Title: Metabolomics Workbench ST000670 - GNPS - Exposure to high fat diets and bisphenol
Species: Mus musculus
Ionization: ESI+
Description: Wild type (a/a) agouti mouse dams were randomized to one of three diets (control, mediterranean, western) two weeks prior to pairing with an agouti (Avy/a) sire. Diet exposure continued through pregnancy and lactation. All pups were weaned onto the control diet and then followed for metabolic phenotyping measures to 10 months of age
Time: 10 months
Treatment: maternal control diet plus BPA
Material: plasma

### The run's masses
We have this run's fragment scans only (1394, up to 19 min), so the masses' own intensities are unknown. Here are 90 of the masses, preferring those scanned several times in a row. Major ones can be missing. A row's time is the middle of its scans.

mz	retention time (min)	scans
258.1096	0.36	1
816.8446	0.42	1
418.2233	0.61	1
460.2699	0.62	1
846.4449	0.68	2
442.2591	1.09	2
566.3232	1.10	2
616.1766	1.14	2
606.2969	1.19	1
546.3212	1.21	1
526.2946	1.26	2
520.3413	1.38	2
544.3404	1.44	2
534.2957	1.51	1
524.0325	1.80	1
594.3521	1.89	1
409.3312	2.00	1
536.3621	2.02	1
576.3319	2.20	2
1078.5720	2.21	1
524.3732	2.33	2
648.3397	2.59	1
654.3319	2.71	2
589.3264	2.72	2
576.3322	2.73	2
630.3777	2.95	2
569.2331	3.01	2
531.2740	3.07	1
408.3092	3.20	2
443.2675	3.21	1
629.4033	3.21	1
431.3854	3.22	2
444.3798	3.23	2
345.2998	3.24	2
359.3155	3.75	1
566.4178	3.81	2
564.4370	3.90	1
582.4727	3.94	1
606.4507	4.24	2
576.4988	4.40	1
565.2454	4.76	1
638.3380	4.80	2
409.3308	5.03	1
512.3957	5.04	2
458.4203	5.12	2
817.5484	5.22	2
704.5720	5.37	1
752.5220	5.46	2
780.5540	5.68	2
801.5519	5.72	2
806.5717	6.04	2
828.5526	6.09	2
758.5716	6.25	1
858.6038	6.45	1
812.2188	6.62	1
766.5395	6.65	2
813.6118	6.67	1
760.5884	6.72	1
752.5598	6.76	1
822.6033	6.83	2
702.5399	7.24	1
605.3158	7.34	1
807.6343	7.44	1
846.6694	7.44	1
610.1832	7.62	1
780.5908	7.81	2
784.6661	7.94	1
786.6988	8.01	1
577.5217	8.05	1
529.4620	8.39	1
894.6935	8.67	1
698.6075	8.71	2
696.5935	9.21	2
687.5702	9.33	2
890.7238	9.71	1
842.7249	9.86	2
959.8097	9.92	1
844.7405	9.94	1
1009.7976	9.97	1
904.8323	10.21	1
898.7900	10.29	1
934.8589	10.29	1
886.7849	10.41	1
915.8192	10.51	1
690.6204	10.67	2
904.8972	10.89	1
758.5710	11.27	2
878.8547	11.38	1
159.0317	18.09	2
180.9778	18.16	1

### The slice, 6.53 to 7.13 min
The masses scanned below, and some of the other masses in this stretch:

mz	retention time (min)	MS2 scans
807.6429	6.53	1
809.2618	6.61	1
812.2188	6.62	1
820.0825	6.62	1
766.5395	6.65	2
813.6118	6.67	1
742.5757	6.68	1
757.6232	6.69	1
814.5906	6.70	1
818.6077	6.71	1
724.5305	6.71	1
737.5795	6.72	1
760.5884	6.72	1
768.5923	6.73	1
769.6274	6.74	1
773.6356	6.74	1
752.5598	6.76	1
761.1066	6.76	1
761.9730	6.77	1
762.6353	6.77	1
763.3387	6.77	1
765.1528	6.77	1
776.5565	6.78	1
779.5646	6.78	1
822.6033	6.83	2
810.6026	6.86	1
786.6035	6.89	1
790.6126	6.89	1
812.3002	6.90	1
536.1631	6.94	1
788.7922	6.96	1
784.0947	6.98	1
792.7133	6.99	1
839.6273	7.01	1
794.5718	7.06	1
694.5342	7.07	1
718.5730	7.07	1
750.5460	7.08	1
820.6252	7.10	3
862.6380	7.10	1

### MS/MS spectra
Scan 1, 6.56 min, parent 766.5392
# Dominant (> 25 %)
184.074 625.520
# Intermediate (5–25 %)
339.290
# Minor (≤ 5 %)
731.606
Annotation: Ion formula C43H77NO8P+; adduct and structure open. Confidence 1.00.
Peak formulas, by exact mass: m/z 625.520 C41H69O4+; m/z 339.290 C21H39O3+; m/z 184.074 C5H15NO4P+

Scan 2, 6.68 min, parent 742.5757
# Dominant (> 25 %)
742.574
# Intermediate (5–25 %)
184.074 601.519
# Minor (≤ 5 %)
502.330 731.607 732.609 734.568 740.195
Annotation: Level 3: PC O-34:3 | C42H80NO7P | [M+H]+. Only the total of carbons and double bonds is known.
Peak formulas, by exact mass: m/z 742.574 C42H81NO7P+ (precursor); m/z 601.519 C39H69O4+; m/z 184.074 C5H15NO4P+

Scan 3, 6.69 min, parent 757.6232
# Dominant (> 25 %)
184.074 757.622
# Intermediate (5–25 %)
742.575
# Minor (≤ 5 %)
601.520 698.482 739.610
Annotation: sphingomyelin; SM 38:2;O2; C43H85N2O6P; [M+H]+.
Peak formulas, by exact mass: m/z 757.622 C43H86N2O6P+ (precursor); m/z 184.074 C5H15NO4P+

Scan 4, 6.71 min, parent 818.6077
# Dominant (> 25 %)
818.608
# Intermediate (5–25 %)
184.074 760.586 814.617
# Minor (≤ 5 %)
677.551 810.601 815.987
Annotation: ether phosphatidylcholine; PC O-40:7; C48H84NO7P; [M+H]+. Only the total of carbons and double bonds is known.
Peak formulas, by exact mass: m/z 818.608 C48H85NO7P+ (precursor); m/z 184.074 C5H15NO4P+

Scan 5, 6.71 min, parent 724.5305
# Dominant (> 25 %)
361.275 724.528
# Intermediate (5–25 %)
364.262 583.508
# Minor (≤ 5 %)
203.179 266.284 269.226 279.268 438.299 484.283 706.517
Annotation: Ion formula C41H75NO7P+; adduct and structure open. Confidence 1.00.
Peak formulas, by exact mass: m/z 724.528 C41H75NO7P+ (precursor); m/z 706.517 C41H73NO6P+ loss of H2O; m/z 583.508 C39H67O3+; m/z 484.283 C25H43NO6P+; m/z 361.275 C23H37O3+; m/z 279.268 C19H35O+

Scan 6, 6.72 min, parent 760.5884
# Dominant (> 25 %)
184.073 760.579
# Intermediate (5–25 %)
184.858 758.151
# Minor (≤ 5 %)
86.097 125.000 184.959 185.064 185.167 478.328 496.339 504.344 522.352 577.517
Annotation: Fragments are those of a phosphatidylcholine. Mass fits PC 34:1, C42H82NO8P, as [M+H]+. Only the total of carbons and double bonds is known.
Peak formulas, by exact mass: m/z 760.579 C42H83NO8P+ (precursor); m/z 577.517 C37H69O4+; m/z 504.344 C26H51NO6P+; m/z 496.339 C24H51NO7P+; m/z 184.073 C5H15NO4P+; m/z 125.000 C2H6O4P+; m/z 86.097 C5H12N+

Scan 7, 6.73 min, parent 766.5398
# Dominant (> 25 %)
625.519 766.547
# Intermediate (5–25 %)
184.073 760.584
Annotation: The ion is best explained as C43H77NO8P+.
Peak formulas, by exact mass: m/z 766.547 C43H77NO8P+ (precursor); m/z 625.519 C41H69O4+; m/z 184.073 C5H15NO4P+

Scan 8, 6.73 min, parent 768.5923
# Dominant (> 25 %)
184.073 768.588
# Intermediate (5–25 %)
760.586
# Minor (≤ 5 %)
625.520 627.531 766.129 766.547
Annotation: Lipid: PC O-36:4 (C44H82NO7P, [M+H]+).
Peak formulas, by exact mass: m/z 768.588 C44H83NO7P+ (precursor); m/z 184.073 C5H15NO4P+

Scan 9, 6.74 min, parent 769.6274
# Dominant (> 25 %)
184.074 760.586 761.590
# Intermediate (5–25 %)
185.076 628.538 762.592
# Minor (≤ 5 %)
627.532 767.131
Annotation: Precursor ion composition C44H86N2O6P+; no structure assigned.
Peak formulas, by exact mass: m/z 184.074 C5H15NO4P+

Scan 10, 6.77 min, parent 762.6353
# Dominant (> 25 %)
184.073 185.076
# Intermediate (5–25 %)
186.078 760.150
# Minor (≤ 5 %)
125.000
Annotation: Lipid: PC O-35:0 (C43H88NO7P, [M+H]+). Sum composition; the individual chains are not resolved.
Peak formulas, by exact mass: m/z 184.073 C5H15NO4P+; m/z 125.000 C2H6O4P+

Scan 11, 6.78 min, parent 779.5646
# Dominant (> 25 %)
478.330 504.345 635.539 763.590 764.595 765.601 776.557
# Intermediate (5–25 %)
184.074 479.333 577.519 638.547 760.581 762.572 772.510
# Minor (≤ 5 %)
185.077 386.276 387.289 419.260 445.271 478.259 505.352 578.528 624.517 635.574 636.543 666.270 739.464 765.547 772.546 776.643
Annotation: Ion formula probably C44H80N2O7P+. This ion alone may not settle the call. Much of the strong signal is not assigned to this ion.

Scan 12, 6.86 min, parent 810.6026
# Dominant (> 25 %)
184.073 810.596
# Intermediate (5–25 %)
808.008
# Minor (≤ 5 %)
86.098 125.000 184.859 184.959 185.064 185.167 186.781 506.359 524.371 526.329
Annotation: [M+H]+ of PC 38:4, C46H84NO8P (rule-based lipid annotation). Only the total of carbons and double bonds is known.
Peak formulas, by exact mass: m/z 810.596 C46H85NO8P+ (precursor); m/z 526.329 C28H49NO6P+; m/z 524.371 C26H55NO7P+; m/z 184.073 C5H15NO4P+; m/z 125.000 C2H6O4P+; m/z 86.098 C5H12N+

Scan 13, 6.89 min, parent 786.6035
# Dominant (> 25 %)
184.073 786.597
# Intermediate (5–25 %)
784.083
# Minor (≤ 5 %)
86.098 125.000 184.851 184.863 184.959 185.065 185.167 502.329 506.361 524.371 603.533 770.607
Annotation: phosphatidylcholine; PC 36:2; C44H84NO8P; [M+H]+.
Peak formulas, by exact mass: m/z 786.597 C44H85NO8P+ (precursor); m/z 524.371 C26H55NO7P+; m/z 184.073 C5H15NO4P+; m/z 125.000 C2H6O4P+

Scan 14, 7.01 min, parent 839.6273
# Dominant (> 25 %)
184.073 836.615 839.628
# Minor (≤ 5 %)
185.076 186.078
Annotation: Ion formula probably C47H88N2O8P+.

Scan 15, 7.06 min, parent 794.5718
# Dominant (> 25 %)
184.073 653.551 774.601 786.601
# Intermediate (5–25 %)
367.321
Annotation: Level 4: C45H81NO8P+.
Peak formulas, by exact mass: m/z 653.551 C43H73O4+; m/z 367.321 C23H43O3+; m/z 184.073 C5H15NO4P+

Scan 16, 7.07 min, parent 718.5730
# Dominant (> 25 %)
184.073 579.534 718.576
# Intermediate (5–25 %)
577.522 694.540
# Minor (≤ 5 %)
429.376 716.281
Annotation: C40H81NO7P+; most likely C40H80NO7P as [M+H]+. No structure assigned. A better scan would help confirm this. Confidence 0.70.
Peak formulas, by exact mass: m/z 718.576 C40H81NO7P+ (precursor); m/z 579.534 C37H71O4+; m/z 577.522 C37H69O4+; m/z 184.073 C5H15NO4P+

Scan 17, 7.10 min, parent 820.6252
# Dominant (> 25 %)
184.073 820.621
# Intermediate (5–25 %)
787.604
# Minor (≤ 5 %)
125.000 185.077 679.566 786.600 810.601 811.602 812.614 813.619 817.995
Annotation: Level 3: PC O-40:6 | C48H86NO7P | [M+H]+. Sum composition; the individual chains are not resolved.
Peak formulas, by exact mass: m/z 820.621 C48H87NO7P+ (precursor); m/z 184.073 C5H15NO4P+

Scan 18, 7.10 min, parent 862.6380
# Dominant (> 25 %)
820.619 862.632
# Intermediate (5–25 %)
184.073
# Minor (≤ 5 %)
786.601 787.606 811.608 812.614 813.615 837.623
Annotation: Fragments are those of a phosphatidylcholine. Mass fits PC 42:6, C50H88NO8P, as [M+H]+.
Peak formulas, by exact mass: m/z 862.632 C50H89NO8P+ (precursor); m/z 820.619 C48H87NO7P+ loss of C2H2O; m/z 812.614 C46H87NO8P+ loss of C4H2; m/z 184.073 C5H15NO4P+

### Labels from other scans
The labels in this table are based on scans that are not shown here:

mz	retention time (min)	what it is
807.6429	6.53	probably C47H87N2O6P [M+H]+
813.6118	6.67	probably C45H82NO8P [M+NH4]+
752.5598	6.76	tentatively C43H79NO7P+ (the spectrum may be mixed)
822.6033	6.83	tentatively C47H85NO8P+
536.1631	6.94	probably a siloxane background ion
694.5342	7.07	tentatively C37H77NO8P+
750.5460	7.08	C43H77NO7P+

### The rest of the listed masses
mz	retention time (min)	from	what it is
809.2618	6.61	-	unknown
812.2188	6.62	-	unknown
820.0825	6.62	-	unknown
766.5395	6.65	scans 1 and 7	C43H77NO8P+
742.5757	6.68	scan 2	PC O-34:3, C42H80NO7P [M+H]+
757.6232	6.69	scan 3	SM 38:2;O2, C43H85N2O6P [M+H]+
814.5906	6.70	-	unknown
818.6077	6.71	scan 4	PC O-40:7, C48H84NO7P [M+H]+
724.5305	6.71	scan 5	C41H75NO7P+
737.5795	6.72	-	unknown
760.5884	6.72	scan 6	PC 34:1, C42H82NO8P [M+H]+
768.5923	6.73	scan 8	PC O-36:4, C44H82NO7P [M+H]+
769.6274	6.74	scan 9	C44H86N2O6P+
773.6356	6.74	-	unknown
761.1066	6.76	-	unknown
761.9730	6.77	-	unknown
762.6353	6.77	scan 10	PC O-35:0, C43H88NO7P [M+H]+
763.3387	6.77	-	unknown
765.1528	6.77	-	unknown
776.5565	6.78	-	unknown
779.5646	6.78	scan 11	tentatively C44H80N2O7P+ (the spectrum may be mixed)
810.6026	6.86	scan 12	PC 38:4, C46H84NO8P [M+H]+
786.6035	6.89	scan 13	PC 36:2, C44H84NO8P [M+H]+
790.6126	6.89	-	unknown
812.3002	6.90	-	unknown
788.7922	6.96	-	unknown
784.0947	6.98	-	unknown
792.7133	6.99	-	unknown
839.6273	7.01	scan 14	tentatively C47H88N2O8P+
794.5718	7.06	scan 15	C45H81NO8P+
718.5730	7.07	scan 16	probably C40H80NO7P [M+H]+
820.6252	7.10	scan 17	PC O-40:6, C48H86NO7P [M+H]+
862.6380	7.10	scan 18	PC 42:6, C50H88NO8P [M+H]+